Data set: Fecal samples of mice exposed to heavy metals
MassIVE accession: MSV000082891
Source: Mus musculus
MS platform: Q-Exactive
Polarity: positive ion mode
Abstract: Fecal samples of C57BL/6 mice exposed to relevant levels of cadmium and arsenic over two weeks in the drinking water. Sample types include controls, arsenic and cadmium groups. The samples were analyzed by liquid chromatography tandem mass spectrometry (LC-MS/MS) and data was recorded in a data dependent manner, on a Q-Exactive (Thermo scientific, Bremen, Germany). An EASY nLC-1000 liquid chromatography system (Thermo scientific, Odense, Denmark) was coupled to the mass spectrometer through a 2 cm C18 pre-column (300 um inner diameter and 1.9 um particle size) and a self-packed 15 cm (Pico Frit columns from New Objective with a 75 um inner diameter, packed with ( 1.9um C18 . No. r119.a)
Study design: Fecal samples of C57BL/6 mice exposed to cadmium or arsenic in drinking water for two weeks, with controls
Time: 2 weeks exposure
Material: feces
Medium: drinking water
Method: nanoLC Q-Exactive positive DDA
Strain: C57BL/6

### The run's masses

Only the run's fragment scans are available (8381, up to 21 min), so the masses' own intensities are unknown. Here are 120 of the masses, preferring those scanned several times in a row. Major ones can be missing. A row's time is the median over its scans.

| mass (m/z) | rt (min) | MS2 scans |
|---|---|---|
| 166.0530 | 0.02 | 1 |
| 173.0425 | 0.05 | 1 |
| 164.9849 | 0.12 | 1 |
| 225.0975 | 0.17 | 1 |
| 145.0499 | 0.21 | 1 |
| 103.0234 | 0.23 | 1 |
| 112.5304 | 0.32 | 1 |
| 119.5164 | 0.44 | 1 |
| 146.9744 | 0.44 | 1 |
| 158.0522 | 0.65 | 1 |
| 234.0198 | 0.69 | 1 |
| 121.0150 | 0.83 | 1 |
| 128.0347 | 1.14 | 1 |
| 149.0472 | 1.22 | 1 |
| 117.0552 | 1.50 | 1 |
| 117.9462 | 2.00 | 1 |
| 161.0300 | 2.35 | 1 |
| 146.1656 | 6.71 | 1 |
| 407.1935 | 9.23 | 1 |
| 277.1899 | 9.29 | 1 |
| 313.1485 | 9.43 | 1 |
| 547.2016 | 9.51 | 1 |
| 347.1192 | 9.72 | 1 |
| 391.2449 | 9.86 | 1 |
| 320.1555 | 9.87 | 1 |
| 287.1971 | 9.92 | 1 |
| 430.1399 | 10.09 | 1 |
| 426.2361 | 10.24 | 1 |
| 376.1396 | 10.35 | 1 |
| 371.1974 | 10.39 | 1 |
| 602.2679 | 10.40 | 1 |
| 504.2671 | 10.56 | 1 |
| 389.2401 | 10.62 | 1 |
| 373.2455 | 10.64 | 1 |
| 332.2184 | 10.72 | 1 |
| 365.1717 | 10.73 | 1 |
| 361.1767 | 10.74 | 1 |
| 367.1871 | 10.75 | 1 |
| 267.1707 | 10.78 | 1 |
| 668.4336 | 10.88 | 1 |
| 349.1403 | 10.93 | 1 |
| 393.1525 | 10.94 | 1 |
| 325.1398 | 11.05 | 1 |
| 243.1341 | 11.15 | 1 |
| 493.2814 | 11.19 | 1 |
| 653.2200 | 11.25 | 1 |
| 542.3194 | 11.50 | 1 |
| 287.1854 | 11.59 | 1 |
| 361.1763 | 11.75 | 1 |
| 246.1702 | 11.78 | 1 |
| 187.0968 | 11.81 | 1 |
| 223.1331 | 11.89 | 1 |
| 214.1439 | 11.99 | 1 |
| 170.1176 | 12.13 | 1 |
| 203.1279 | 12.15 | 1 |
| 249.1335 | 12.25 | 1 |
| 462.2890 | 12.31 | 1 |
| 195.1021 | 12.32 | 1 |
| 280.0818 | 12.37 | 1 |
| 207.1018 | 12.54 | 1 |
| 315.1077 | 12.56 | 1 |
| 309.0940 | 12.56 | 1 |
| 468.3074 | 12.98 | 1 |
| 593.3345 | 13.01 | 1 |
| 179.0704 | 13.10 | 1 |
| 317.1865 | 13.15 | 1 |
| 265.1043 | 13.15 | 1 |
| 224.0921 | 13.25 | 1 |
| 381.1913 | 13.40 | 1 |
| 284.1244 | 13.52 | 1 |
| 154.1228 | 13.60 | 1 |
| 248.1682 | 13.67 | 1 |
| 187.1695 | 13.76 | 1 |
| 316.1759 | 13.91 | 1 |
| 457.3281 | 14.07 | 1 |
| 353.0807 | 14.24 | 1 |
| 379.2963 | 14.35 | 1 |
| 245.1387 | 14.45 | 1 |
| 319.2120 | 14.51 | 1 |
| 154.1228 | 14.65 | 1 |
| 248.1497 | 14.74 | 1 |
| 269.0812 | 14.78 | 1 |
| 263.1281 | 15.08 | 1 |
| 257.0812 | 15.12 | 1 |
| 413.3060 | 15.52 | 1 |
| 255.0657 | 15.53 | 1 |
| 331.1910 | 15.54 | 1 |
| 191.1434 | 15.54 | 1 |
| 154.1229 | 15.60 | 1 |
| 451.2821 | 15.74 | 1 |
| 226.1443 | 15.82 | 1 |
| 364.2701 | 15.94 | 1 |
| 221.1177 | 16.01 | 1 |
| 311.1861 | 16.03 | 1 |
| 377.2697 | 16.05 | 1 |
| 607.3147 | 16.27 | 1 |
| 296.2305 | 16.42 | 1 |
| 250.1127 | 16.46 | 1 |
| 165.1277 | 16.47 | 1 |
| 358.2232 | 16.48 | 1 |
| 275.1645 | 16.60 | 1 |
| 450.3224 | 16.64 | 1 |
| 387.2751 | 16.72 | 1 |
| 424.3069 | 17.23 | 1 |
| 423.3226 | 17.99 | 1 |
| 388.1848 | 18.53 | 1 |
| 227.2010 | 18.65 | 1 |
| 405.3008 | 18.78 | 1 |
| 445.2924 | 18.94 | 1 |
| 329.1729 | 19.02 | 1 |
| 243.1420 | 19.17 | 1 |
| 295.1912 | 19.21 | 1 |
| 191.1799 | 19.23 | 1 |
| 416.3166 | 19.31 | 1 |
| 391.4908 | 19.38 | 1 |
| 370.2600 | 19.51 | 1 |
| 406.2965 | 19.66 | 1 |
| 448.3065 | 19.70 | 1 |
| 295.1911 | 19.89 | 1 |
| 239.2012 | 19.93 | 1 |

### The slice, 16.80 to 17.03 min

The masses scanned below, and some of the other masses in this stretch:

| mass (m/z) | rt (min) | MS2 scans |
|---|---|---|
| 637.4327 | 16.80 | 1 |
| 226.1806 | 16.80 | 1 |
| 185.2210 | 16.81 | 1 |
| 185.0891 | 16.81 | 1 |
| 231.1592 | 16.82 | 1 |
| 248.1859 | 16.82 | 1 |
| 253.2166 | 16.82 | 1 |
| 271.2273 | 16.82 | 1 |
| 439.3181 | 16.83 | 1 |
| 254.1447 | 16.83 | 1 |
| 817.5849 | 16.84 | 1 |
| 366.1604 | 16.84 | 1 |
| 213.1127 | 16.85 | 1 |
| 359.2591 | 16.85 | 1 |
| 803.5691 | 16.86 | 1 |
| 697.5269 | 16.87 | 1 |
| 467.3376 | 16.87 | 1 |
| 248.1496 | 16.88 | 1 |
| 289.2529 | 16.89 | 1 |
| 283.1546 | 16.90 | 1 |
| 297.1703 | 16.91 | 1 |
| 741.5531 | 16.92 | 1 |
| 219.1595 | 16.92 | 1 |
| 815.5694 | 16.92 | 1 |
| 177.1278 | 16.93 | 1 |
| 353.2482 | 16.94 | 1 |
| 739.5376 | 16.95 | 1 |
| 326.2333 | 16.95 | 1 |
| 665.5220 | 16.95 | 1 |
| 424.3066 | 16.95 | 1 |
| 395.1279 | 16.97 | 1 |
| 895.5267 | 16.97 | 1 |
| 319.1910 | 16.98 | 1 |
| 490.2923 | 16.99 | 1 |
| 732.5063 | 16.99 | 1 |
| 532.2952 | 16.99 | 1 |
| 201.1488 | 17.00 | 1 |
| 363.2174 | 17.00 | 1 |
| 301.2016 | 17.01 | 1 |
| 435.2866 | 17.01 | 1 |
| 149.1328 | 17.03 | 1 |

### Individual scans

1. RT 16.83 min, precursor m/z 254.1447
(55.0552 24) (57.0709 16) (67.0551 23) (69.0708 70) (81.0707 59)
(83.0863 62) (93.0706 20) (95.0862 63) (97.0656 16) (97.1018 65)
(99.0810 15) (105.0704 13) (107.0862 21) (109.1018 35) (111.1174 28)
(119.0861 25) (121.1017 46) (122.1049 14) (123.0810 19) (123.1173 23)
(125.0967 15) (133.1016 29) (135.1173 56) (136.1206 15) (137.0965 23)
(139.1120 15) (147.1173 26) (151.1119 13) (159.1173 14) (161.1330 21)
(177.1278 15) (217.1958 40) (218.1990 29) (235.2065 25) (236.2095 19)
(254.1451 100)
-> Ion formula probably C12H22NaO4+. What was isolated is the M+1 isotope of that ion. (p = 0.74)

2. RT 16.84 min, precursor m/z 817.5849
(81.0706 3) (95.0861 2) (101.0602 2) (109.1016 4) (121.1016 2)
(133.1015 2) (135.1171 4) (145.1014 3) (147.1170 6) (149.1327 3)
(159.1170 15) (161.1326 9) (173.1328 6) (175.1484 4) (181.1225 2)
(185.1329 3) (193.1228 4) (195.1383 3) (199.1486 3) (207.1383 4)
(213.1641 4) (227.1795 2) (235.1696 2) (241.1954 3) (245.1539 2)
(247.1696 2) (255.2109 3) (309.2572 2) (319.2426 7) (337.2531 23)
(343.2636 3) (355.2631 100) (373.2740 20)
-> The ion is C48H81O10+.

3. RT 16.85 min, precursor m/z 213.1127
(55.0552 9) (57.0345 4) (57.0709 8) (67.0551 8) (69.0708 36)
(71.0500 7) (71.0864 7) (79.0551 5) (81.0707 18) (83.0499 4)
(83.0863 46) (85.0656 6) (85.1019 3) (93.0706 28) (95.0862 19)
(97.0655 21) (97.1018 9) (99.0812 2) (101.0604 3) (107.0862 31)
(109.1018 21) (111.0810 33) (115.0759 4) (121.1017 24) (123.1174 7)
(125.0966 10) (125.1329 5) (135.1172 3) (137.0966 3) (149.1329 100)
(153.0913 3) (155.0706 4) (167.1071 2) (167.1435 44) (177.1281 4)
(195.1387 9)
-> The ion is C11H17O4+. (p = 0.99).
Assigned peaks: 55.0552 C4H7+ (C7H10O4 lost); 57.0345 C3H5O+ (C8H12O3 lost); 57.0709 C4H9+ (C7H8O4 lost); 67.0551 C5H7+ (C6H10O4 lost); 69.0708 C5H9+ (C6H8O4 lost); 71.0500 C4H7O+ (C7H10O3 lost); 71.0864 C5H11+ (C6H6O4 lost); 79.0551 C6H7+ (C5H10O4 lost); 81.0707 C6H9+ (C5H8O4 lost); 83.0499 C5H7O+ (C6H10O3 lost); 83.0863 C6H11+ (C5H6O4 lost); 85.0656 C5H9O+ (C6H8O3 lost); 93.0706 C7H9+ (C4H8O4 lost); 95.0862 C7H11+ (C4H6O4 lost); 97.0655 C6H9O+ (C5H8O3 lost); 97.1018 C7H13+ (C4H4O4 lost); 107.0862 C8H11+ (C3H6O4 lost); 109.1018 C8H13+ (C3H4O4 lost); 111.0810 C7H11O+ (C4H6O3 lost); 115.0759 C6H11O2+ (C5H6O2 lost); 121.1017 C9H13+ (C2H4O4 lost); 123.1174 C9H15+ (C2H2O4 lost); 125.0966 C8H13O+ (C3H4O3 lost); 125.1329 C9H17+ (C2O4 lost)

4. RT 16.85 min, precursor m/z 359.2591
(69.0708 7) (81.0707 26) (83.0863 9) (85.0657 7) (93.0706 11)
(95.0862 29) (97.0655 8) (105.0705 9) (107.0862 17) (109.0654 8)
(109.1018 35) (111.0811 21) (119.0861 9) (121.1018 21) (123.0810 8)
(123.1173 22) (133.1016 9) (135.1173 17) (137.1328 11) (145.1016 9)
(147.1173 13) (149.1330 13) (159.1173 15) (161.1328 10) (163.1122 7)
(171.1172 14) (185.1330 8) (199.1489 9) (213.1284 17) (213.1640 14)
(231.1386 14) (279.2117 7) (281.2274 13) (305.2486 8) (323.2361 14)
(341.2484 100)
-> The ion is C23H35O3+. (p = 0.99).
Assigned peaks: 69.0708 C5H9+; 81.0707 C6H9+; 83.0863 C6H11+; 85.0657 C5H9O+; 93.0706 C7H9+; 95.0862 C7H11+; 97.0655 C6H9O+; 105.0705 C8H9+; 107.0862 C8H11+; 109.0654 C7H9O+; 109.1018 C8H13+; 111.0811 C7H11O+; 119.0861 C9H11+; 121.1018 C9H13+; 123.0810 C8H11O+; 123.1173 C9H15+; 133.1016 C10H13+; 135.1173 C10H15+; 137.1328 C10H17+; 145.1016 C11H13+; 147.1173 C11H15+; 149.1330 C11H17+; 159.1173 C12H15+; 161.1328 C12H17+ (C11H18O3 lost); 163.1122 C11H15O+ (C12H20O2 lost); 171.1172 C13H15+ (C10H20O3 lost); 185.1330 C14H17+ (C9H18O3 lost); 199.1489 C15H19+ (C8H16O3 lost); 213.1284 C15H17O+ (C8H18O2 lost); 213.1640 C16H21+ (C7H14O3 lost); 231.1386 C15H19O2+ (C8H16O lost); 279.2117 C21H27+; 281.2274 C21H29+ (C2H6O3 lost); 305.2486 C20H33O2+ (C3H2O lost); 341.2484 C23H33O2+ (H2O lost)
Ranked candidates for C23H38O5 [M+H-2H2O]+: Norcholic acid, CC(CC(=O)O)C1CCC2C3C(O)CC4CC(O)CCC4(C)C3CC(O)C12C (0.16); Noravicholic acid, CC(CC(=O)O)C1C(O)CC2C3C(O)CC4CC(O)CCC4(C)C3CCC21C (0.08); something else (0.76)

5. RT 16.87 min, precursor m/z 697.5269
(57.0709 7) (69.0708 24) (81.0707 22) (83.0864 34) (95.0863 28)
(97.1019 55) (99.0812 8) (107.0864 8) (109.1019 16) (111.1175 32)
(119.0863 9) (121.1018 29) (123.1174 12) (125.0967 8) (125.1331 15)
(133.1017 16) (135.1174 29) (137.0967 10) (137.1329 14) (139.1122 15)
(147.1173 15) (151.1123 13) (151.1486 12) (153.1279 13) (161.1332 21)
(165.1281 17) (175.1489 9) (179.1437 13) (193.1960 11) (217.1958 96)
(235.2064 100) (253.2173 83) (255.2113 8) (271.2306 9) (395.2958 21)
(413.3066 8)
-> Formula candidates: C40H73O9+, score 0.87. Top candidate: [M+H]+ of C40H72O9. Under C40H73O9+: assigned product ions: 255.2113 C19H27+, 253.2173 C16H29O2+, 235.2064 C16H27O+, 217.1958 C16H25+, 193.1960 C14H25+, 179.1437 C12H19O+, 175.1489 C13H19+, 165.1281 C11H17O+, 161.1332 C12H17+, 153.1279 C10H17O+, 151.1486 C11H19+, 151.1123 C10H15O+, 147.1173 C11H15+, 139.1122 C9H15O+, 137.1329 C10H17+, 137.0967 C9H13O+, 135.1174 C10H15+, 133.1017 C10H13+, 125.1331 C9H17+, 125.0967 C8H13O+, 123.1174 C9H15+, 121.1018 C9H13+, 119.0863 C9H11+, 111.1175 C8H15+, 109.1019 C8H13+, 107.0864 C8H11+, 99.0812 C6H11O+, 97.1019 C7H13+, 95.0863 C7H11+, 83.0864 C6H11+, 81.0707 C6H9+, 69.0708 C5H9+, 57.0709 C4H9+. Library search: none.

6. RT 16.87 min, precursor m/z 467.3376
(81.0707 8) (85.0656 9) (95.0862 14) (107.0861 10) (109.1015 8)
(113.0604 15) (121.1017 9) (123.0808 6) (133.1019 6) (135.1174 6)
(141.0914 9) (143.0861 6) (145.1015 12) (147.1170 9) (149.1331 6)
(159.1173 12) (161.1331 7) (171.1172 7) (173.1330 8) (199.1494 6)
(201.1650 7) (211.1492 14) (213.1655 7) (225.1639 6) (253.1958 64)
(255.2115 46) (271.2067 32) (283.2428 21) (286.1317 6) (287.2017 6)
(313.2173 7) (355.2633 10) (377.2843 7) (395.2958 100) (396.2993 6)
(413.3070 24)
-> Level 3: related to the [M+H]+ ion of 5beta-Bufol, CC(CCCC(C)(O)CO)C1CCC2C3C(O)CC4CC(O)CCC4(C)C3CC(O)C12C, with +O -H2 (+13.9793 Da). (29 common, 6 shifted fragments) So [M+H]+ of C27H46O6. The link is tentative.
Assigned peaks: 95.0862 C7H11+; 107.0861 C8H11+; 109.1015 C8H13+; 121.1017 C9H13+; 123.0808 C8H11O+; 133.1019 C10H13+; 135.1174 C10H15+; 145.1015 C11H13+; 147.1170 C11H15+; 149.1331 C11H17+; 159.1173 C12H15+; 161.1331 C12H17+; 171.1172 C13H15+; 173.1330 C13H17+; 199.1494 C15H19+; 201.1650 C15H21+; 211.1492 C16H19+; 213.1655 C16H21+; 253.1958 C19H25+; 255.2115 C19H27+; 395.2958 C27H39O2+; 413.3070 C27H41O3+ (3 H2O lost)

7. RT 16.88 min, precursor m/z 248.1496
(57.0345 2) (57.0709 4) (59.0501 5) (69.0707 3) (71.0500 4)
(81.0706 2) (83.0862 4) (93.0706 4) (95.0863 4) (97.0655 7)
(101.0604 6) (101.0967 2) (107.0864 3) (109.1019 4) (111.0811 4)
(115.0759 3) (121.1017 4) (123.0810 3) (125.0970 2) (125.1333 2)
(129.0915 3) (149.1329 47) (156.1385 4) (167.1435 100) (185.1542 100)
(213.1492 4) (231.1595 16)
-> Ion formula probably C11H22NO5+. This spectrum alone may not be enough to confirm it.

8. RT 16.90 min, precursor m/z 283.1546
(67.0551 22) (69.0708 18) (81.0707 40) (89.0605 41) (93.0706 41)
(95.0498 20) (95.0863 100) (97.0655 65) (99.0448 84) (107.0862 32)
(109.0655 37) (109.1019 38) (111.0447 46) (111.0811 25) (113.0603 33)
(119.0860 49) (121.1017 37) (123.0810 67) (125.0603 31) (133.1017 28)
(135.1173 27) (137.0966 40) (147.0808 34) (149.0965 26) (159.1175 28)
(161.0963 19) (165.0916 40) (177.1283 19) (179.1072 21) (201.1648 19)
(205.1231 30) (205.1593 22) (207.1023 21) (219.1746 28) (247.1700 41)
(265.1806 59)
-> Losses from the precursor: C6H10O4 to 137.0966, C6H10O5 to 121.1017. Formula candidates: C15H23O5+, score 0.73. Under C15H23O5+: fragments: 207.1023 C12H15O3+, 205.1593 C14H21O+, 205.1231 C13H17O2+, 179.1072 C11H15O2+, 177.1283 C12H17O+, 165.0916 C10H13O2+, 161.0963 C11H13O+, 159.1175 C12H15+, 149.0965 C10H13O+, 147.0808 C10H11O+, 137.0966 C9H13O+, 135.1173 C10H15+, 133.1017 C10H13+, 125.0603 C7H9O2+, 123.0810 C8H11O+, 121.1017 C9H13+, 119.0860 C9H11+, 113.0603 C6H9O2+, 111.0811 C7H11O+, 111.0447 C6H7O2+, 109.1019 C8H13+, 109.0655 C7H9O+, 107.0862 C8H11+, 99.0448 C5H7O2+, 97.0655 C6H9O+, 95.0863 C7H11+, 95.0498 C6H7O+, 93.0706 C7H9+, 89.0605 C4H9O2+, 81.0707 C6H9+, 69.0708 C5H9+, 67.0551 C5H7+. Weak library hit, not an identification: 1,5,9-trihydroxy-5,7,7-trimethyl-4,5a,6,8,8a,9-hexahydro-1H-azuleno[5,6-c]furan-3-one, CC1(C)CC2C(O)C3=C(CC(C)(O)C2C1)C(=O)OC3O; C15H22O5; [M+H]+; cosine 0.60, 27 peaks. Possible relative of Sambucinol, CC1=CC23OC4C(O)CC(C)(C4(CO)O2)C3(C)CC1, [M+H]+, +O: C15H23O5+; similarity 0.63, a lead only.

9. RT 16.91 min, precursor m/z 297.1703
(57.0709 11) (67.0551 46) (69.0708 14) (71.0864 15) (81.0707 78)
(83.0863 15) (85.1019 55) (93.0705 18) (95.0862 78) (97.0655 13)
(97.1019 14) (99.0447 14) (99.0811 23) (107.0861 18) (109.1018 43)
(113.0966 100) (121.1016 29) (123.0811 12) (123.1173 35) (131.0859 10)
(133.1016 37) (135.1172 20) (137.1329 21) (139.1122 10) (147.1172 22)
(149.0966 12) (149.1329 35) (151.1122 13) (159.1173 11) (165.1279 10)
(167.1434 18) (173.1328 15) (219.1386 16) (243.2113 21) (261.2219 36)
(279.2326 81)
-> Likely formula C16H24O5 ([M+H]+, ion C16H25O5+). A better scan would help confirm this. (p = 0.92).
Assigned peaks: 57.0709 C4H9+; 67.0551 C5H7+; 69.0708 C5H9+; 71.0864 C5H11+; 81.0707 C6H9+; 83.0863 C6H11+; 85.1019 C6H13+; 93.0705 C7H9+; 95.0862 C7H11+; 97.0655 C6H9O+; 97.1019 C7H13+; 99.0447 C5H7O2+ (C11H18O3 lost); 99.0811 C6H11O+ (C10H14O4 lost); 107.0861 C8H11+ (C8H14O5 lost); 109.1018 C8H13+ (C8H12O5 lost); 113.0966 C7H13O+ (C9H12O4 lost); 121.1016 C9H13+ (C7H12O5 lost); 123.0811 C8H11O+ (C8H14O4 lost); 123.1173 C9H15+ (C7H10O5 lost); 131.0859 C10H11+ (C6H14O5 lost); 133.1016 C10H13+ (C6H12O5 lost); 135.1172 C10H15+ (C6H10O5 lost); 137.1329 C10H17+ (C6H8O5 lost); 139.1122 C9H15O+ (C7H10O4 lost); 147.1172 C11H15+ (C5H10O5 lost); 149.0966 C10H13O+ (C6H12O4 lost); 149.1329 C11H17+ (C5H8O5 lost); 151.1122 C10H15O+ (C6H10O4 lost); 159.1173 C12H15+ (C4H10O5 lost); 165.1279 C11H17O+ (C5H8O4 lost); 167.1434 C11H19O+ (C5H6O4 lost); 173.1328 C13H17+ (C3H8O5 lost); 219.1386 C14H19O2+ (C2H6O3 lost)

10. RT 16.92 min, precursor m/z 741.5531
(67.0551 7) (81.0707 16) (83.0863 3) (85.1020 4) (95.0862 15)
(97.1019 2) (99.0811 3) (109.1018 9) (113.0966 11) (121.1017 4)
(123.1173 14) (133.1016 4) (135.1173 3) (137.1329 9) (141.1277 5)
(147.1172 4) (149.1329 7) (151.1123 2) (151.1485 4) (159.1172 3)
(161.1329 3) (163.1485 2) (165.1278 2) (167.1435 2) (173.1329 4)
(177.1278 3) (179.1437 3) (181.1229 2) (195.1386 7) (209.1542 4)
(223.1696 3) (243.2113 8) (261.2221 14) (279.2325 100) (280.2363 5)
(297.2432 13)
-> Ion formula probably C42H77O10+. (p = 0.56).
Assigned peaks: 67.0551 C5H7+; 81.0707 C6H9+; 95.0862 C7H11+; 109.1018 C8H13+; 113.0966 C7H13O+; 121.1017 C9H13+; 123.1173 C9H15+; 133.1016 C10H13+; 137.1329 C10H17+; 141.1277 C9H17O+; 149.1329 C11H17+; 151.1485 C11H19+; 195.1386 C12H19O2+; 243.2113 C18H27+; 261.2221 C18H29O+; 279.2325 C18H31O2+; 297.2432 C18H33O3+

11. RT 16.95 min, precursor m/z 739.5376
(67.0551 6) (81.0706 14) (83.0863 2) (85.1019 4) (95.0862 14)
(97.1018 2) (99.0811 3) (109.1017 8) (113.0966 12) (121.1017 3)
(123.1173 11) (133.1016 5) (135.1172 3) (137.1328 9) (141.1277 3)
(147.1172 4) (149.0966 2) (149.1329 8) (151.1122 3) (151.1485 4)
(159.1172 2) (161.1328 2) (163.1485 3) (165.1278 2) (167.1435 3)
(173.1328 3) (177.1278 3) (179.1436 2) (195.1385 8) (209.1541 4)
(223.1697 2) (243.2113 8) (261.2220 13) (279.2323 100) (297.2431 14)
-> Formula candidates: C42H75O10+, score 0.74. Top candidate: [M+H]+ of C42H74O10. Under C42H75O10+: assigned ions: 297.2431 C18H33O3+, 279.2323 C18H31O2+, 261.2220 C18H29O+, 243.2113 C18H27+, 195.1385 C12H19O2+, 149.1329 C11H17+, 137.1328 C10H17+, 133.1016 C10H13+, 123.1173 C9H15+, 113.0966 C7H13O+, 109.1017 C8H13+, 95.0862 C7H11+, 81.0706 C6H9+, 67.0551 C5H7+. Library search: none.

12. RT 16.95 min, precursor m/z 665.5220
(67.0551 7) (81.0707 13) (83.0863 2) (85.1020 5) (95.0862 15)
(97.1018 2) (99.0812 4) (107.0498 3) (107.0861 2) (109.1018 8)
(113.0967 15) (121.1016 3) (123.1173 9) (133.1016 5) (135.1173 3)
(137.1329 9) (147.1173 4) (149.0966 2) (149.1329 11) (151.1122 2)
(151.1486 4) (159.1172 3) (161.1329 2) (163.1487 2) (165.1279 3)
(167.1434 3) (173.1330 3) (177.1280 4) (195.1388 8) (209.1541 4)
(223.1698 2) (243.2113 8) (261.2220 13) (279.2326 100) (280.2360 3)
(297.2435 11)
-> Ion formula probably C36H73O10+. (p = 0.77).
Assigned peaks: 67.0551 C5H7+; 81.0707 C6H9+; 85.1020 C6H13+; 95.0862 C7H11+; 99.0812 C6H11O+; 109.1018 C8H13+; 113.0967 C7H13O+; 123.1173 C9H15+; 133.1016 C10H13+; 137.1329 C10H17+; 149.1329 C11H17+; 151.1486 C11H19+; 195.1388 C12H19O2+; 243.2113 C18H27+; 261.2220 C18H29O+; 279.2326 C18H31O2+; 297.2435 C18H33O3+

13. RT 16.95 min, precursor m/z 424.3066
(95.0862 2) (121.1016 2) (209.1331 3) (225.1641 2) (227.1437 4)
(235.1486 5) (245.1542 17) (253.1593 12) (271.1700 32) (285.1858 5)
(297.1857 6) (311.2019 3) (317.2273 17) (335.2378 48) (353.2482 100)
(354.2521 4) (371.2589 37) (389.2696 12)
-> [M+NH4]+ of C24H38O5; best candidate, uncertain: 7-Ketodeoxycholic acid, CC(CCC(=O)O)C1CCC2C3C(=O)CC4CC(O)CCC4(C)C3CC(O)C12C. (p = 0.66). Class: Steroids and steroid derivatives.
Assigned peaks: 335.2378 C24H31O+; 353.2482 C24H33O2+; 371.2589 C24H35O3+ (2 H2O + NH3 lost); 389.2696 C24H37O4+ (H2O + NH3 lost)
Ranked candidates for C24H38O5 [M+NH4]+: 7-Ketodeoxycholic acid, CC(CCC(=O)O)C1CCC2C3C(=O)CC4CC(O)CCC4(C)C3CC(O)C12C (0.66); something else (0.34)

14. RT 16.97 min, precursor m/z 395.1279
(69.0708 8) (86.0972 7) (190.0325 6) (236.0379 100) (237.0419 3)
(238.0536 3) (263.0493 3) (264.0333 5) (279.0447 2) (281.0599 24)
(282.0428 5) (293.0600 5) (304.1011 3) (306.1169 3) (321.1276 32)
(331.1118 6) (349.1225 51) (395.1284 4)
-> Likely formula C18H22N2O6S ([M+H]+, ion C18H23N2O6S+). (p = 0.81). Class: Carboxylic acids and derivatives.
Assigned peaks: 69.0708 C5H9+; 86.0972 C5H12N+; 190.0325 C10H8NOS+; 236.0379 C11H10NO3S+ (C7H13NO3 lost); 264.0333 C12H10NO4S+ (C6H13NO2 lost); 281.0599 C12H13N2O4S+ (C6H10O2 lost); 293.0600 C13H13N2O4S+ (C5H10O2 lost); 321.1276 C16H21N2O3S+ (C2H2O3 lost); 331.1118 C17H19N2O3S+ (CH2O2 + H2O lost); 349.1225 C17H21N2O4S+ (CH2O2 lost); 395.1284 C18H23N2O6S+ (precursor)

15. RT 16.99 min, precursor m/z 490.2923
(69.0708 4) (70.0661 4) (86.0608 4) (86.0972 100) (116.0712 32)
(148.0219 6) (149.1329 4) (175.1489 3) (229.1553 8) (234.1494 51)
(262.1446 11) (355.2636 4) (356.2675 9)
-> Likely formula C26H39N3O6 ([M+H]+, ion C26H40N3O6+). (p = 0.84). Class: Carboxylic acids and derivatives.
Assigned peaks: 70.0661 C4H8N+; 86.0972 C5H12N+; 116.0712 C5H10NO2+; 149.1329 C11H17+; 229.1553 C11H21N2O3+; 234.1494 C14H20NO2+; 262.1446 C15H20NO3+

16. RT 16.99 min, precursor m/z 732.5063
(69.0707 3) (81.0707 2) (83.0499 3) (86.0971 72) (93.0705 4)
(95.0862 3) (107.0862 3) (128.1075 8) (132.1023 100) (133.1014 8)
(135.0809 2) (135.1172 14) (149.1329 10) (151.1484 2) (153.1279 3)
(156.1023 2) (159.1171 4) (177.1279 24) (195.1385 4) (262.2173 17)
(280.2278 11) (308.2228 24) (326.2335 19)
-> Formula candidates: C42H70NO9+, score 0.79. Top candidate: [M+H]+ of C42H69NO9. Under C42H70NO9+: peaks explained: 326.2335 C18H32NO4+, 308.2228 C18H30NO3+, 280.2278 C17H30NO2+, 262.2173 C17H28NO+, 195.1385 C12H19O2+, 177.1279 C12H17O+, 159.1171 C12H15+, 149.1329 C11H17+, 135.1172 C10H15+, 133.1014 C10H13+, 132.1023 C6H14NO2+, 128.1075 C7H14NO+, 86.0971 C5H12N+. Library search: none.

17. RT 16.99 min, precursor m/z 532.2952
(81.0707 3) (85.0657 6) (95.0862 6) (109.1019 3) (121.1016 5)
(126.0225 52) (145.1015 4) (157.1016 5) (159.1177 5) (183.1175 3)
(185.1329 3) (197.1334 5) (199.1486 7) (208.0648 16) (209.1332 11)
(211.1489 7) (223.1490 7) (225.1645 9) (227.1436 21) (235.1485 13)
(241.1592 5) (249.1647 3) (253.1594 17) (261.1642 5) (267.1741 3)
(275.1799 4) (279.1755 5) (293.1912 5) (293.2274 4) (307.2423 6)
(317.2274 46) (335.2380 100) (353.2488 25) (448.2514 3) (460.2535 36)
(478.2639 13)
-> Likely formula C26H45NO8S ([M+H]+, ion C26H46NO8S+). (p = 0.97). Class: Steroids and steroid derivatives.
Assigned peaks: 85.0657 C5H9O+; 95.0862 C7H11+; 121.1016 C9H13+; 126.0225 C2H8NO3S+; 145.1015 C11H13+; 157.1016 C12H13+; 159.1177 C12H15+; 197.1334 C15H17+; 199.1486 C15H19+; 208.0648 C7H14NO4S+; 209.1332 C16H17+; 211.1489 C16H19+; 223.1490 C17H19+; 225.1645 C17H21+; 227.1436 C16H19O+; 235.1485 C18H19+; 241.1592 C17H21O+; 253.1594 C18H21O+; 261.1642 C20H21+; 279.1755 C20H23O+; 317.2274 C24H29+; 335.2380 C24H31O+; 353.2488 C24H33O2+; 460.2535 C26H38NO4S+; 478.2639 C26H40NO5S+ (3 H2O lost)
Ranked candidates for C26H45NO8S [M+H]+: CC(CCC(=O)NCCS(=O)(=O)O)C1CCC2(O)C3C(O)CC4CC(O)CC(O)C4(C)C3CCC12C (0.04); CC(CCC(=O)NCCS(=O)(=O)O)C1CCC2C3C(O)C(O)C4CC(O)CCC4(C)C3CC(O)C12C (in silico) (0.03); CC(CCC(=O)NCCS(=O)(=O)O)C1CCC2C3C(O)CC4CC(O)CC(O)C4(C)C3CC(O)C12C (in silico) (0.03); something else (0.90)

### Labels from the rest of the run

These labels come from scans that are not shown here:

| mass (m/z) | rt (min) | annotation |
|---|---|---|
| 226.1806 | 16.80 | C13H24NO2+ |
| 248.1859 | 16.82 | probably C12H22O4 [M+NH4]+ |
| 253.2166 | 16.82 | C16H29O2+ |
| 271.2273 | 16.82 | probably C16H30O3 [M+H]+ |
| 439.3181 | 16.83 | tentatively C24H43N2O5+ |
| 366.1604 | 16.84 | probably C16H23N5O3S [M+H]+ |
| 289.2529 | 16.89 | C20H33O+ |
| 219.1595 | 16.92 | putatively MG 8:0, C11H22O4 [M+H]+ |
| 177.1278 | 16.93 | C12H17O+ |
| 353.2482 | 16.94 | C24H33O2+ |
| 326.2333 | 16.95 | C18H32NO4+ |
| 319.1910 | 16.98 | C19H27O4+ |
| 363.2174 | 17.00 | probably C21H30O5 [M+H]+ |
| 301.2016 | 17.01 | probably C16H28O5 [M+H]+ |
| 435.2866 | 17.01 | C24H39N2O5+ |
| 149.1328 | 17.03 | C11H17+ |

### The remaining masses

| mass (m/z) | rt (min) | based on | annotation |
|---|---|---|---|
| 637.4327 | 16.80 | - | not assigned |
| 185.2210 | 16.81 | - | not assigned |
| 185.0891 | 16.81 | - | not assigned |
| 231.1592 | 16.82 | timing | probably [M+H]+ of the molecule that gives 248.1859 (C12H22O4) |
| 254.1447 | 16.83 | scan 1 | perhaps an isotope peak of C12H22NaO4+ |
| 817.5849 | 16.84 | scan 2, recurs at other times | probably C48H81O10+ (perhaps background, or a peak's tail) |
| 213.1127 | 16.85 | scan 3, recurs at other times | C11H17O4+ (perhaps background, or a peak's tail) |
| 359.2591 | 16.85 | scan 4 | C23H35O3+ |
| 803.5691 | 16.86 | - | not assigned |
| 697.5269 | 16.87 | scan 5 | not assigned |
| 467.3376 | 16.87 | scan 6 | probably C27H46O6 [M+H]+ |
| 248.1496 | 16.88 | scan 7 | tentatively C11H22NO5+ |
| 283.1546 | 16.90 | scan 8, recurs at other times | not assigned (perhaps background, or a peak's tail) |
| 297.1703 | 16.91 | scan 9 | probably C16H24O5 [M+H]+ |
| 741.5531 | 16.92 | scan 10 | tentatively C42H77O10+ |
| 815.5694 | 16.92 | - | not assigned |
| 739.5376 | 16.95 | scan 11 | not assigned |
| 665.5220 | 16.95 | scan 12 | tentatively C36H73O10+ |
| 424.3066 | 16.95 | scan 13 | tentatively 7-Ketodeoxycholic acid, C24H38O5 [M+NH4]+ |
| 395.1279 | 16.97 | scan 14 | probably C18H22N2O6S [M+H]+ |
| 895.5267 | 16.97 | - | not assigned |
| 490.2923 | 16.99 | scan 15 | probably C26H39N3O6 [M+H]+ |
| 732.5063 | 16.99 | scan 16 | not assigned |
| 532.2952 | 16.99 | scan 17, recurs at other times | probably C26H45NO8S [M+H]+ (perhaps background, or a peak's tail) |
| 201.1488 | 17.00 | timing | probably [M+H-H2O]+ of the molecule that gives 219.1595 (putatively MG 8:0) |

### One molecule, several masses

- At 16.82 min, 2 masses probably come from one molecule, C12H22O4: 248.1859 [M+NH4]+ and 231.1592 [M+H]+.
- At 16.92 min, 2 masses probably come from one molecule, putatively MG 8:0 (C11H22O4): 219.1595 [M+H]+ and 201.1488 [M+H-H2O]+.